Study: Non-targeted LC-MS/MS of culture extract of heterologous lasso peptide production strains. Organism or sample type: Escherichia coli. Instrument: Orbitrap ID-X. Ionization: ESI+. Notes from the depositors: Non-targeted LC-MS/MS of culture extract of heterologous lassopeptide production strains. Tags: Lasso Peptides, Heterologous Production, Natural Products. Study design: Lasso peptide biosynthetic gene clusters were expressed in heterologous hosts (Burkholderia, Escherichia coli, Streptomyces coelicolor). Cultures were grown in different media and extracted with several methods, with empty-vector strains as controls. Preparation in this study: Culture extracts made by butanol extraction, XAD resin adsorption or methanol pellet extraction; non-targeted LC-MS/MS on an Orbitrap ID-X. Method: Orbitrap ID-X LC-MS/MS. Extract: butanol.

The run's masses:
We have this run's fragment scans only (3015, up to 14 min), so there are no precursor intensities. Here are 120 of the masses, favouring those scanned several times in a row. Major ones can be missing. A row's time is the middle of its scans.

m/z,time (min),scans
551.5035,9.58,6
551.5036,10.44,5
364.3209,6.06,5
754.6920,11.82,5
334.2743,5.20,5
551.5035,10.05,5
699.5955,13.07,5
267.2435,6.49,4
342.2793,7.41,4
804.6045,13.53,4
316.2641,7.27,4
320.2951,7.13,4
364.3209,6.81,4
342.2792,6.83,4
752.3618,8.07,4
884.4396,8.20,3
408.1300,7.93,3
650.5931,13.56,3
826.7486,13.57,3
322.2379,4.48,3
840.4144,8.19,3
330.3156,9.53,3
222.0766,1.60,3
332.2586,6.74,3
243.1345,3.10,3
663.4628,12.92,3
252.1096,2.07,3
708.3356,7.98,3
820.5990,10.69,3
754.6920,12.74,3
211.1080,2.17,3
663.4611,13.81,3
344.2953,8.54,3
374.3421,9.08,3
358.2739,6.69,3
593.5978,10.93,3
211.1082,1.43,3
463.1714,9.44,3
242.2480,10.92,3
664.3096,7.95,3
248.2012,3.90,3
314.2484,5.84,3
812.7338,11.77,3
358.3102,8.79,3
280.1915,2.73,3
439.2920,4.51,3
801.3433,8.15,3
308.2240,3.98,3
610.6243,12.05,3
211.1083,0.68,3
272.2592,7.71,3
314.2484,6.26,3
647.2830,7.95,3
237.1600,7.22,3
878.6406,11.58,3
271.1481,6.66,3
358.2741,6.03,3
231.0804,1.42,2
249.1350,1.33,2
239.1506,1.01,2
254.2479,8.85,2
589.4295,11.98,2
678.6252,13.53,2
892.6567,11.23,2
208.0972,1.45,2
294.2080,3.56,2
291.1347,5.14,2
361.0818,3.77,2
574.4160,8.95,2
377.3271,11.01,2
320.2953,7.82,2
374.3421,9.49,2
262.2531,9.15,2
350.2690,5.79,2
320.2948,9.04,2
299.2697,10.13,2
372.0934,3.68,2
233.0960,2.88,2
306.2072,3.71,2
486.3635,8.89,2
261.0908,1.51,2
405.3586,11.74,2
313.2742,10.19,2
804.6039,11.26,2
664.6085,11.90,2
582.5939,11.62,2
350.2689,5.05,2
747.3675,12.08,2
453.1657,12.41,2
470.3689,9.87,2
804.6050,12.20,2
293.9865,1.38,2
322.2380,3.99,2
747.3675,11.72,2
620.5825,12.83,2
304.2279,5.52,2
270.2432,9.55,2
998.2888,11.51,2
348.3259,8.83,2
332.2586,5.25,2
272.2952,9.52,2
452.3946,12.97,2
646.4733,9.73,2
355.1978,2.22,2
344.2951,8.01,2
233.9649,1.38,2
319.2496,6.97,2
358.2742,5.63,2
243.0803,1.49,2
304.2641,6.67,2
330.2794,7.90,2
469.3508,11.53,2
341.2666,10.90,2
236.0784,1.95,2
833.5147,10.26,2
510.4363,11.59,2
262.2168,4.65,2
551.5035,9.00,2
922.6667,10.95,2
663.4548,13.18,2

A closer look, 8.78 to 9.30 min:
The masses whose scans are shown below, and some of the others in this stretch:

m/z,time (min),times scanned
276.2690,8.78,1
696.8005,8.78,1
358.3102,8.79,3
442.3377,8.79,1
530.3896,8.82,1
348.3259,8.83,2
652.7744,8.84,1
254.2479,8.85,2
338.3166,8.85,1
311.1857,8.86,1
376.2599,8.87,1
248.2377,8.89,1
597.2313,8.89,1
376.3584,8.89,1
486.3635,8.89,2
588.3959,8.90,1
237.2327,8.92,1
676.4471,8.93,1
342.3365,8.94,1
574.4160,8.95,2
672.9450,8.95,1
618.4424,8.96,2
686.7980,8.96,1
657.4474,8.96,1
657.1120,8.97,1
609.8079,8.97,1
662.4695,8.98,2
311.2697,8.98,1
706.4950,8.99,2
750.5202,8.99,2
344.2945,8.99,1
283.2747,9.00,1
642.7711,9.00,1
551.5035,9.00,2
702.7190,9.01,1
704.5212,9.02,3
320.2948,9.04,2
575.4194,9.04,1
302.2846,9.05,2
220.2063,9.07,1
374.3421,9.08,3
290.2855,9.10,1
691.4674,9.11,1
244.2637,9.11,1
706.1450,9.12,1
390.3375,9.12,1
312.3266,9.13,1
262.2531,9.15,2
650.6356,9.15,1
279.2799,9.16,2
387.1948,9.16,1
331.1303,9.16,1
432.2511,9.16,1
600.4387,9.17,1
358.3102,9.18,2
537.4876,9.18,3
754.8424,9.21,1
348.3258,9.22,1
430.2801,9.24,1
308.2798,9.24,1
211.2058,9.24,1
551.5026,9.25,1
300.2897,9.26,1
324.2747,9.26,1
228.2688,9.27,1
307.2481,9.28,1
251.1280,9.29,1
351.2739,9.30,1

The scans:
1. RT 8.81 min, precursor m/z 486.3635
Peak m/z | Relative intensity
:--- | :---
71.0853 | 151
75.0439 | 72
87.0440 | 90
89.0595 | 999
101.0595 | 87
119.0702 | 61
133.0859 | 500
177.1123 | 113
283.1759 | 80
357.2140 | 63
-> C23H52NO9+; most likely C23H48O9 as [M+NH4]+. No structure assigned. Likely class: Glycerolipids.
Ranked candidates for C23H48O9 [M+NH4]+:
- CCCCC(CC)COCC(O)COCCOCCOCCOCCOCCOCCO (in silico) (0.16)
- CCCCCCCCOCC(O)COCCOCCOCCOCCOCCOCCO (in silico) (0.04)
- none of these (0.80)
Peak assignments:
- 71.0853: C5H11+
- 75.0439: C3H7O2+
- 87.0440: C4H7O2+
- 89.0595: C4H9O2+
- 101.0595: C5H9O2+
- 119.0702: C5H11O3+
- 133.0859: C6H13O3+
- 177.1123: C8H17O4+

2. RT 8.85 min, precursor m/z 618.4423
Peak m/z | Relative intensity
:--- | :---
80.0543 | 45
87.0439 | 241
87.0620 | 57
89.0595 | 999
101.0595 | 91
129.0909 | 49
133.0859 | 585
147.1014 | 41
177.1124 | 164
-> C29H64NO12+; most likely C29H60O12 as [M+NH4]+. No structure assigned. Likely class: Organooxygen compounds.
Ranked candidates for C29H60O12 [M+NH4]+:
- CC(CO)OCC(C)OCC(C)OCC(C)OCC(C)OCC(C)OCC(C)OCCOCCOCCOCCO (in silico) (0.10)
- none of these (0.90)
Peak assignments:
- 87.0439: C4H7O2+
- 89.0595: C4H9O2+
- 101.0595: C5H9O2+
- 129.0909: C7H13O2+
- 133.0859: C6H13O3+
- 147.1014: C7H15O3+
- 177.1124: C8H17O4+

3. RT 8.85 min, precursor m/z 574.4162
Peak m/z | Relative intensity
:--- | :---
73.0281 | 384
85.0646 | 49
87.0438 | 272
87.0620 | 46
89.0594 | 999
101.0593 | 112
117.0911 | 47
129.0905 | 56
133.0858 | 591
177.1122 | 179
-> C27H60NO11+; most likely C27H56O11 as [M+NH4]+. No structure assigned. Likely class: Organooxygen compounds.
Peak assignments:
- 73.0281: C3H5O2+
- 85.0646: C5H9O+
- 87.0438: C4H7O2+
- 89.0594: C4H9O2+
- 101.0593: C5H9O2+
- 117.0911: C6H13O2+
- 129.0905: C7H13O2+
- 133.0858: C6H13O3+
- 177.1122: C8H17O4+

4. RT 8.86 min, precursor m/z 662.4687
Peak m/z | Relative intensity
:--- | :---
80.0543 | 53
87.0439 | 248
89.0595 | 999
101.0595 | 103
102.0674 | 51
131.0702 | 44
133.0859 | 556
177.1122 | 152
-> C31H68NO13+; most likely C31H64O13 as [M+NH4]+. No structure assigned.
Ranked candidates for C31H64O13 [M+NH4]+:
- CCCCCCCOCCOCCOCCOCCOCCOCCOCCOCCOCCOCCOCCOCCO (0.19)
- CC(CO)OCC(C)OCC(C)OCC(C)OCC(C)OCC(C)OCC(C)OCCOCCOCCOCCOCCO (in silico) (0.07)
- none of these (0.74)
Peak assignments:
- 87.0439: C4H7O2+
- 89.0595: C4H9O2+
- 101.0595: C5H9O2+
- 131.0702: C6H11O3+
- 133.0859: C6H13O3+
- 177.1122: C8H17O4+

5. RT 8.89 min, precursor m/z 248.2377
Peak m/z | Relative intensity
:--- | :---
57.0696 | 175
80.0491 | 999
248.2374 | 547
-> Ion formula C17H30N+; adduct and structure open. Likely class: Pyridines and derivatives.
Peak assignments:
- 57.0696: C4H9+
- 80.0491: C5H6N+
- 248.2374: C17H30N+ (precursor)

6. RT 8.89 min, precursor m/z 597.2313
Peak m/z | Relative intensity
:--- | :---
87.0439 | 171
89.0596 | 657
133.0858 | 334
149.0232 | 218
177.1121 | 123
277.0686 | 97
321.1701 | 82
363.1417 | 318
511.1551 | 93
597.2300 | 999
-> Low-mass fragments fit 133.0858 C6H13O3+, 89.0596 C4H9O2+, 87.0439 C4H7O2+. Tentative formulas, best first: C25H42O14P+, score 0.49; C30H38NaO11+, score 0.16. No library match.

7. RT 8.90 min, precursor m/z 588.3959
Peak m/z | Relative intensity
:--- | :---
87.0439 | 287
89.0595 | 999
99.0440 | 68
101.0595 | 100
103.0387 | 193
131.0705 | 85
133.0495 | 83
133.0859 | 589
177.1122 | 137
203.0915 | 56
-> C27H58NO12+; most likely C27H54O12 as [M+NH4]+. No structure assigned.
Ranked candidates for C27H54O12 [M+NH4]+:
- CC(C)OCCOCCOCCOCCOCCOCCOCCOCCOCCOCC(=O)OC(C)(C)C (0.19)
- none of these (0.81)
Peak assignments:
- 87.0439: C4H7O2+
- 89.0595: C4H9O2+
- 99.0440: C5H7O2+
- 101.0595: C5H9O2+
- 103.0387: C4H7O3+
- 131.0705: C6H11O3+
- 133.0495: C5H9O4+
- 133.0859: C6H13O3+
- 177.1122: C8H17O4+
- 203.0915: C9H15O5+

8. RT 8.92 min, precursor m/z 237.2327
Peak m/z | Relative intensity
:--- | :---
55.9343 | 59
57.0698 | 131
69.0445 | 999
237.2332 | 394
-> Ion formula C15H29N2+; adduct and structure open. Likely class: Azoles.
Ranked candidates for C15H28N2 [M+H]+:
- 1-dodecylimidazole, CCCCCCCCCCCCn1ccnc1 (0.48)
- none of these (0.52)
Peak assignments:
- 57.0698: C4H9+
- 69.0445: C3H5N2+
- 237.2332: C15H29N2+ (precursor)

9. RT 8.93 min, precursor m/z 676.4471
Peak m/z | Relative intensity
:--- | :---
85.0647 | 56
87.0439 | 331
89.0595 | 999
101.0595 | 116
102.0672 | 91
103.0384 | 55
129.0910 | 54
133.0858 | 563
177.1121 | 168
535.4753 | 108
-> Low-mass fragments fit 133.0858 C6H13O3+, 129.0910 C7H13O2+, 103.0384 C4H7O3+, 101.0595 C5H9O2+, 89.0595 C4H9O2+, 87.0439 C4H7O2+, 85.0647 C5H9O+. No confident formula. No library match.

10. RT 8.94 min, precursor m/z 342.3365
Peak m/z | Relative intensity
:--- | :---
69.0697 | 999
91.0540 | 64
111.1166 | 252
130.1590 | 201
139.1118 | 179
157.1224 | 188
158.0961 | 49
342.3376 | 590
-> Tentative formulas, best first: C21H44NO2+, score 0.84. Top candidate: [M+H]+ of C21H43NO2. If C21H44NO2+: peaks explained: 157.1224 C9H17O2+, 139.1118 C9H15O+, 130.1590 C8H20N+, 111.1166 C8H15+, 91.0540 C7H7+, 69.0697 C5H9+. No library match.

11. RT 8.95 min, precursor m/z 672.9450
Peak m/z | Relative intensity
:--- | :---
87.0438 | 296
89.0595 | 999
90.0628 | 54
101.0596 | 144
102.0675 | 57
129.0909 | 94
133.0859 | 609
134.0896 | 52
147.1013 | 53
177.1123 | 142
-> Low-mass fragments fit 147.1013 C7H15O3+, 133.0859 C6H13O3+, 129.0909 C7H13O2+, 101.0596 C5H9O2+, 89.0595 C4H9O2+, 87.0438 C4H7O2+. No confident formula. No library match.

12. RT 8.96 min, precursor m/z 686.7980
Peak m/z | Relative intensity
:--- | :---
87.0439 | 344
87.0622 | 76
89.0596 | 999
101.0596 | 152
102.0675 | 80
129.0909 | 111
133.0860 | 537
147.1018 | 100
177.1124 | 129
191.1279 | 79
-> Low-mass fragments fit 147.1018 C7H15O3+, 133.0860 C6H13O3+, 129.0909 C7H13O2+, 101.0596 C5H9O2+, 89.0596 C4H9O2+, 87.0439 C4H7O2+. No confident formula. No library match.

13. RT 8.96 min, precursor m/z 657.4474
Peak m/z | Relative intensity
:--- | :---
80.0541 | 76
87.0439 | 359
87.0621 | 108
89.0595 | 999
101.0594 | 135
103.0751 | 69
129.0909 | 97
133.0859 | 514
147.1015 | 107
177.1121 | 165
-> Low-mass fragments fit 147.1015 C7H15O3+, 133.0859 C6H13O3+, 129.0909 C7H13O2+, 103.0751 C5H11O2+, 101.0594 C5H9O2+, 89.0595 C4H9O2+, 87.0439 C4H7O2+. No confident formula. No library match.

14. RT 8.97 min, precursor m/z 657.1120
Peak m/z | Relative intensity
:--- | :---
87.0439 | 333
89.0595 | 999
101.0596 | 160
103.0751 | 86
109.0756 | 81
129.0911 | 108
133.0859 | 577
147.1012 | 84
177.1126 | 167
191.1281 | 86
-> Low-mass fragments fit 147.1012 C7H15O3+, 133.0859 C6H13O3+, 129.0911 C7H13O2+, 109.0756 C6H9N2+, 103.0751 C5H11O2+, 101.0596 C5H9O2+, 89.0595 C4H9O2+, 87.0439 C4H7O2+. No confident formula. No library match.

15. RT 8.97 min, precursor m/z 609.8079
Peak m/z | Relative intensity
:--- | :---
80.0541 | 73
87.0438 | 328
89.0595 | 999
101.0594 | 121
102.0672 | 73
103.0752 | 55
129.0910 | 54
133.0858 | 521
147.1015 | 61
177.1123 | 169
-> Low-mass fragments fit 147.1015 C7H15O3+, 133.0858 C6H13O3+, 129.0910 C7H13O2+, 103.0752 C5H11O2+, 101.0594 C5H9O2+, 89.0595 C4H9O2+, 87.0438 C4H7O2+. No confident formula. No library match.

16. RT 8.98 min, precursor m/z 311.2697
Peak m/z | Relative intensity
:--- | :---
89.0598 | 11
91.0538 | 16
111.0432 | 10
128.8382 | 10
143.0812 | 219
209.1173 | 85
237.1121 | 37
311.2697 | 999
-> Ion formula probably C18H35N2O2+.
Peak assignments:
- 91.0538: C7H7+
- 111.0432: C6H7O2+
- 143.0812: C6H11N2O2+
- 311.2697: C18H35N2O2+ (precursor)

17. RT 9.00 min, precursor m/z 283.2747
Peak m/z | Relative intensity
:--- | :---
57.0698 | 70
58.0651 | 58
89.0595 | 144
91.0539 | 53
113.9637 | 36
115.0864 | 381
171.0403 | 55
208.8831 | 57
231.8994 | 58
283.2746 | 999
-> Ion formula probably C17H35N2O+. This scan alone may not settle the call.
Peak assignments:
- 57.0698: C4H9+
- 58.0651: C3H8N+
- 91.0539: C7H7+
- 115.0864: C5H11N2O+
- 283.2746: C17H35N2O+ (precursor)

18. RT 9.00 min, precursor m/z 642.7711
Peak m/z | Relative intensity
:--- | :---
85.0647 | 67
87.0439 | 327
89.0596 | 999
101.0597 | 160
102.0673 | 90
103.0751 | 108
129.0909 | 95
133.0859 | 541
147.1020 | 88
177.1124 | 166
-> Low-mass fragments fit 147.1020 C7H15O3+, 133.0859 C6H13O3+, 129.0909 C7H13O2+, 103.0751 C5H11O2+, 101.0597 C5H9O2+, 89.0596 C4H9O2+, 87.0439 C4H7O2+, 85.0647 C5H9O+. No confident formula. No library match.

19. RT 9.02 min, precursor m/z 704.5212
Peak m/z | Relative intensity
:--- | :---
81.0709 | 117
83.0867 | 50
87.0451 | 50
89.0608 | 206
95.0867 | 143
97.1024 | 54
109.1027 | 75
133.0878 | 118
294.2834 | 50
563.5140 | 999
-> C38H75NO8P+; most likely C38H74NO8P as [M+H]+. No structure assigned. Likely class: Glycerophospholipids.
Ranked candidates for C38H74NO8P [M+H]+:
- CCCCCCCCCCCCCCCC(=O)OCC(COP(=O)(O)OCCN)OC(=O)CCCCCCCC1CC1CCCCCC (0.11)
- CCCCCCCCCCCCCCCC(=O)OC(COC(=O)CCCCCCCC1CC1CCCCCC)COP(=O)(O)OCCN (0.05)
- none of these (0.84)
Peak assignments:
- 563.5140: C33H72O4P+

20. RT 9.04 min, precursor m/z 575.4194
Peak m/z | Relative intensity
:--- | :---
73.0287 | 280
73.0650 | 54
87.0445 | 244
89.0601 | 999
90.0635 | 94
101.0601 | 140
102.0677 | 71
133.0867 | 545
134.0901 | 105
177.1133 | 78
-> C27H60NO11+; most likely C27H56O11 as [M+NH4]+. No structure assigned. What was isolated is the M+1 isotope of that ion.

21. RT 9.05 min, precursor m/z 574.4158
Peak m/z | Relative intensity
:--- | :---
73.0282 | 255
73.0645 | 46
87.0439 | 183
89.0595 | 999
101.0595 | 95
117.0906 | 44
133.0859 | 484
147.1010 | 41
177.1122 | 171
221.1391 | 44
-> C27H60NO11+; most likely C27H56O11 as [M+NH4]+. No structure assigned. Likely class: Organooxygen compounds.
Peak assignments:
- 73.0282: C3H5O2+
- 73.0645: C4H9O+
- 87.0439: C4H7O2+
- 89.0595: C4H9O2+
- 101.0595: C5H9O2+
- 117.0906: C6H13O2+
- 133.0859: C6H13O3+
- 147.1010: C7H15O3+
- 177.1122: C8H17O4+

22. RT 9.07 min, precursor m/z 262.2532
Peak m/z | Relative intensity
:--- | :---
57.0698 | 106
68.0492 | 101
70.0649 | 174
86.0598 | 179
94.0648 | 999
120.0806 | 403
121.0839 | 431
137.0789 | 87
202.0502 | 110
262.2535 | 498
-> C18H32N+; most likely C18H31N as [M+H]+. No structure assigned.
Peak assignments:
- 57.0698: C4H9+
- 68.0492: C4H6N+
- 70.0649: C4H8N+
- 94.0648: C6H8N+
- 120.0806: C8H10N+
- 262.2535: C18H32N+ (precursor)

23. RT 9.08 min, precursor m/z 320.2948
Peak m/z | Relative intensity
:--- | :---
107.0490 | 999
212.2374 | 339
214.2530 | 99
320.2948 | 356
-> [M]+ of C21H38NO; probably dodecyl-[(3-hydroxyphenyl)methyl]-dimethylazanium, CCCCCCCCCCCC[N+](C)(C)Cc1cccc(O)c1 or a near isomer. Likely class: Benzene and substituted derivatives.
Peak assignments:
- 107.0490: C7H7O+
- 212.2374: C14H30N+
- 214.2530: C14H32N+
- 320.2948: C21H38NO+ (precursor)

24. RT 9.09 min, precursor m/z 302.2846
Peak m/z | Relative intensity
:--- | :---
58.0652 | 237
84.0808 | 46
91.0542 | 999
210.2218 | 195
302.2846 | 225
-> Ion formula C21H36N+; adduct and structure open. Likely class: Benzene and substituted derivatives.
Peak assignments:
- 58.0652: C3H8N+
- 84.0808: C5H10N+
- 91.0542: C7H7+
- 210.2218: C14H28N+ (C7H8 lost)
- 302.2846: C21H36N+ (precursor)

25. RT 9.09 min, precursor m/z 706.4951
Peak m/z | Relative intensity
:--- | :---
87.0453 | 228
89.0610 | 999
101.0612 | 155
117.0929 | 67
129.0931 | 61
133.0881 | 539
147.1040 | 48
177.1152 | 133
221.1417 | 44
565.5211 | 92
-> Ion formula probably C33H72NO14+. This scan alone may not settle the call.

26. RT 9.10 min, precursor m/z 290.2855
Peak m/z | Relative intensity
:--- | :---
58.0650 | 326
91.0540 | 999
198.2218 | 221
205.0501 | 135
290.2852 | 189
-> [M]+ of C20H36N; probably benzyl-dimethyl-undecylazanium, CCCCCCCCCCC[N+](C)(C)Cc1ccccc1 or a near isomer. Likely class: Benzene and substituted derivatives.
Peak assignments:
- 58.0650: C3H8N+
- 91.0540: C7H7+
- 198.2218: C13H28N+ (C7H8 lost)
- 290.2852: C20H36N+ (precursor)

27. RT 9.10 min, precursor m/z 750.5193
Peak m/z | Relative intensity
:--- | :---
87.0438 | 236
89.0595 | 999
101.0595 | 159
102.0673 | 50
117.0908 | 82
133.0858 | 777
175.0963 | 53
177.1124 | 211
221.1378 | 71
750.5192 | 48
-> Low-mass fragments fit 133.0858 C6H13O3+, 117.0908 C6H13O2+, 101.0595 C5H9O2+, 89.0595 C4H9O2+, 87.0438 C4H7O2+. No confident formula. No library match.

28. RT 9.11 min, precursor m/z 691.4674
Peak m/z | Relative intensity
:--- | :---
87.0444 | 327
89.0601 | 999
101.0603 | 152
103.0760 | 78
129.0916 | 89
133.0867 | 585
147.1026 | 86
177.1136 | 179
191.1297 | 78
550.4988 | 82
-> Low-mass fragments fit 89.0601 C4H9O2+, 87.0444 C4H7O2+. No confident formula. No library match.

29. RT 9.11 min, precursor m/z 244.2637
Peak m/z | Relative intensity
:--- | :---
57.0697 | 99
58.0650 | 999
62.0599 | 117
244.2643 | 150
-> C15H34NO+; most likely C15H33NO as [M+H]+. No structure assigned.
Ranked candidates for C15H33NO [M+H]+:
- laurixamine, CCCCCCCCCCCCOCCCN (0.48)
- none of these (0.52)
Peak assignments:
- 57.0697: C4H9+
- 58.0650: C3H8N+
- 62.0599: C2H8NO+
- 244.2643: C15H34NO+ (precursor)

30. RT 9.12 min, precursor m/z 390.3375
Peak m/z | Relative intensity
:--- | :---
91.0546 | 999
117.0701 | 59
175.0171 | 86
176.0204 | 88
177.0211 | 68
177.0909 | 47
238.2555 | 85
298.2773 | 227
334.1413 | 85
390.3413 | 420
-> C25H44NO2+; most likely C25H44NO2 as [M]+. No structure assigned.
Peak assignments:
- 91.0546: C7H7+
- 117.0701: C9H9+
- 177.0909: C11H13O2+

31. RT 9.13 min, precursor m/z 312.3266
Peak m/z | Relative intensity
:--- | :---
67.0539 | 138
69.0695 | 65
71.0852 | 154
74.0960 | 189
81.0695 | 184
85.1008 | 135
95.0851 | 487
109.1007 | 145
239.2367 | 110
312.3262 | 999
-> Ion formula C20H42NO+; adduct and structure open.
Peak assignments:
- 67.0539: C5H7+
- 69.0695: C5H9+
- 71.0852: C5H11+
- 74.0960: C4H12N+
- 81.0695: C6H9+
- 85.1008: C6H13+
- 95.0851: C7H11+
- 109.1007: C8H13+
- 239.2367: C16H31O+ (C4H11N lost)
- 312.3262: C20H42NO+ (precursor)

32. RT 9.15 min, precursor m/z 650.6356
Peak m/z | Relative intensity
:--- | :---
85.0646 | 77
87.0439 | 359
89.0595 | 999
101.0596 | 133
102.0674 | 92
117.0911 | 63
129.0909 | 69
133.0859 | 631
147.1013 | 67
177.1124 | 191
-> Low-mass fragments fit 147.1013 C7H15O3+, 133.0859 C6H13O3+, 129.0909 C7H13O2+, 117.0911 C6H13O2+, 101.0596 C5H9O2+, 89.0595 C4H9O2+, 87.0439 C4H7O2+, 85.0646 C5H9O+. No confident formula. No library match.

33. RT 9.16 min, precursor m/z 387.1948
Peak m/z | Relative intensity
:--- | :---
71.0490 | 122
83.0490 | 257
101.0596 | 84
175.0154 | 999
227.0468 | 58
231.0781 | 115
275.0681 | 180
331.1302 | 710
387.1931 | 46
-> Mass differences fit C4H8 to 331.1302. Low-mass fragments fit 101.0596 C5H9O2+, 83.0490 C5H7O+, 71.0490 C4H7O+. No confident formula. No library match.

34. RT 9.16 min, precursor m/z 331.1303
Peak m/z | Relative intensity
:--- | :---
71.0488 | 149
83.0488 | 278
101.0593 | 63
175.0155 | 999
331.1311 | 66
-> Low-mass fragments fit 101.0593 C5H9O2+, 83.0488 C5H7O+, 71.0488 C4H7O+. Tentative formulas, best first: C15H24O6P+, score 0.40; C20H20NaO3+, score 0.12. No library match.

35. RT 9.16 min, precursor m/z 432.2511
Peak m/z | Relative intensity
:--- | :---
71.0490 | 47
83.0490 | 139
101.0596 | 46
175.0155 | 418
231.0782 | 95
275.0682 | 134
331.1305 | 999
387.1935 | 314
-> Low-mass fragments fit 83.0490 C5H7O+. Tentative formulas, best first: C21H39NO6P+, score 0.45. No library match.

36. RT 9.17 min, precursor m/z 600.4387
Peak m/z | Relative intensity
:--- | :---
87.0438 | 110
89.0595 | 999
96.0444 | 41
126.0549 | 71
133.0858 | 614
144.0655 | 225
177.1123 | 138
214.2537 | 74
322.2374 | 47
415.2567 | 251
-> Low-mass fragments fit 144.0655 C6H10NO3+, 133.0858 C6H13O3+, 126.0549 C6H8NO2+, 89.0595 C4H9O2+, 87.0438 C4H7O2+. No confident formula. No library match.

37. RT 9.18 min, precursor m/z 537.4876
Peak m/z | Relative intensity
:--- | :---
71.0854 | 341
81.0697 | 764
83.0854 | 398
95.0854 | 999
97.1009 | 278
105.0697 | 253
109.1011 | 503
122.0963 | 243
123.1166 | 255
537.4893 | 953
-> Tentative formulas, best first: C34H65O4+, score 0.56. Top candidate: [M+H]+ of C34H64O4. If C34H65O4+: assigned ions: 123.1166 C9H15+, 109.1011 C8H13+, 105.0697 C8H9+, 97.1009 C7H13+, 95.0854 C7H11+, 83.0854 C6H11+, 81.0697 C6H9+, 71.0854 C5H11+. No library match.

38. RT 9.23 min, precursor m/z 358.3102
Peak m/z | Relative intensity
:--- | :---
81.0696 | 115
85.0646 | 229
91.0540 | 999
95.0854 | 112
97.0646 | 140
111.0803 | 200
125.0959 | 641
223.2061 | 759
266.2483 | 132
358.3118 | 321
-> Tentative formulas, best first: C24H40NO+, score 0.77. Top candidate: [M+H]+ of C24H39NO. If C24H40NO+: fragments: 266.2483 C17H32NO+, 223.2061 C15H27O+, 125.0959 C8H13O+, 111.0803 C7H11O+, 97.0646 C6H9O+, 95.0854 C7H11+, 91.0540 C7H7+, 85.0646 C5H9O+, 81.0696 C6H9+. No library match.

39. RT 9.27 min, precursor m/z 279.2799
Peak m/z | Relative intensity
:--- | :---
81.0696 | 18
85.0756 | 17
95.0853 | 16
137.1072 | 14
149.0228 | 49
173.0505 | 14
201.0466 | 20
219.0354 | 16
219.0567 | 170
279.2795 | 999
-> Ion formula probably C18H35N2+. This ion alone may not settle the call.

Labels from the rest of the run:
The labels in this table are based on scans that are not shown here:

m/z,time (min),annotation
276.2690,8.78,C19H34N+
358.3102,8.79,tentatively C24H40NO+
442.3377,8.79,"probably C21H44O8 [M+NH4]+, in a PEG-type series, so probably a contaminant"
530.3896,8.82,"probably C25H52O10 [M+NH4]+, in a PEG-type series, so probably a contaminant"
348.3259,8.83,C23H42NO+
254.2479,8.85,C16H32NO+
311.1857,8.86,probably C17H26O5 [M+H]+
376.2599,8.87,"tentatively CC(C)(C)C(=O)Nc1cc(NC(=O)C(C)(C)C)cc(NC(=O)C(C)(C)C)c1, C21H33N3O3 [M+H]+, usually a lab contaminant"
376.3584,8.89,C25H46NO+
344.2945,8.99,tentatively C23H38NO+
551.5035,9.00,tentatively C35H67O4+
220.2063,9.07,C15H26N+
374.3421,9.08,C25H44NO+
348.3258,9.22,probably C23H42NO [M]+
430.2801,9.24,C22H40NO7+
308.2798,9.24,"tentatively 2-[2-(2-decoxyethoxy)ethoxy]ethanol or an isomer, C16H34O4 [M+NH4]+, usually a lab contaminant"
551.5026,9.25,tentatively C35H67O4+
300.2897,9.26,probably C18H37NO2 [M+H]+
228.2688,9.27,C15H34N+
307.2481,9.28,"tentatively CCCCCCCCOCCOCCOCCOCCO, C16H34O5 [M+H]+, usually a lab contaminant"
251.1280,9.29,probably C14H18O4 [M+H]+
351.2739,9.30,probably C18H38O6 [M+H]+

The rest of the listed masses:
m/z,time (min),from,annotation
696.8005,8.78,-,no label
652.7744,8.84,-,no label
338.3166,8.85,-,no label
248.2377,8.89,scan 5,C17H30N+
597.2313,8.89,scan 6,no label
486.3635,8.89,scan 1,"probably C23H48O9 [M+NH4]+, in a PEG-type series, so probably a contaminant"
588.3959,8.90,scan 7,probably C27H54O12 [M+NH4]+
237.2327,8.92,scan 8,C15H29N2+
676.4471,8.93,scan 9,no label
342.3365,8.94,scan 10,no label
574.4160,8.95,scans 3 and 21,"probably C27H56O11 [M+NH4]+, in a PEG-type series, so probably a contaminant"
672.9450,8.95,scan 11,no label
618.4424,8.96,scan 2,"probably C29H60O12 [M+NH4]+, in a PEG-type series, so probably a contaminant"
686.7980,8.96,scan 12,no label
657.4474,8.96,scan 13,no label
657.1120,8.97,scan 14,no label
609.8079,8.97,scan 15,no label
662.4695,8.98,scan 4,"probably C31H64O13 [M+NH4]+, in a PEG-type series, so probably a contaminant"
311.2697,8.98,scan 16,tentatively C18H35N2O2+
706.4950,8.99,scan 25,"tentatively C33H72NO14+, in a PEG-type series, so probably a contaminant"
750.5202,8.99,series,"probably an ethoxylated polymer, in a series with steps of C2H4O"
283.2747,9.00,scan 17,tentatively C17H35N2O+
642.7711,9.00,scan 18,no label
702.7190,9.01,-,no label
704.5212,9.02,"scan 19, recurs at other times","probably C38H74NO8P [M+H]+ (perhaps background, or a peak's tail)"
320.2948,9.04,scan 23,"likely dodecyl-[(3-hydroxyphenyl)methyl]-dimethylazanium or an isomer, C21H38NO [M]+"
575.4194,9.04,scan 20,perhaps an isotope peak of C27H60NO11+
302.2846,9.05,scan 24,C21H36N+
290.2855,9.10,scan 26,"likely benzyl-dimethyl-undecylazanium or an isomer, C20H36N [M]+, usually a lab contaminant"
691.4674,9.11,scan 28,no label
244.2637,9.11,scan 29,probably C15H33NO [M+H]+
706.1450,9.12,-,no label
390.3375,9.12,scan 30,probably C25H44NO2 [M]+
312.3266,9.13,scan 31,C20H42NO+
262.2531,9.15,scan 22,probably C18H31N [M+H]+
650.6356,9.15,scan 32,no label
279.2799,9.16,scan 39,tentatively C18H35N2+
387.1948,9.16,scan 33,no label
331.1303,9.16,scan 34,no label
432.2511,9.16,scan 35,no label
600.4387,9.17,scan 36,no label
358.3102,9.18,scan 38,no label
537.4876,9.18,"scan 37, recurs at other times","no label (perhaps background, or a peak's tail)"
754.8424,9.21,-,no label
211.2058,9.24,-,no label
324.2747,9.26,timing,"probably [M+NH4]+ of the molecule that gives 307.2481 (tentatively CCCCCCCCOCCOCCOCCOCCO), usually a lab contaminant"

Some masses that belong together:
- At 9.28 min, 2 masses probably come from one molecule, tentatively CCCCCCCCOCCOCCOCCOCCO (C16H34O5), usually a lab contaminant: 307.2481 [M+H]+ and 324.2747 [M+NH4]+.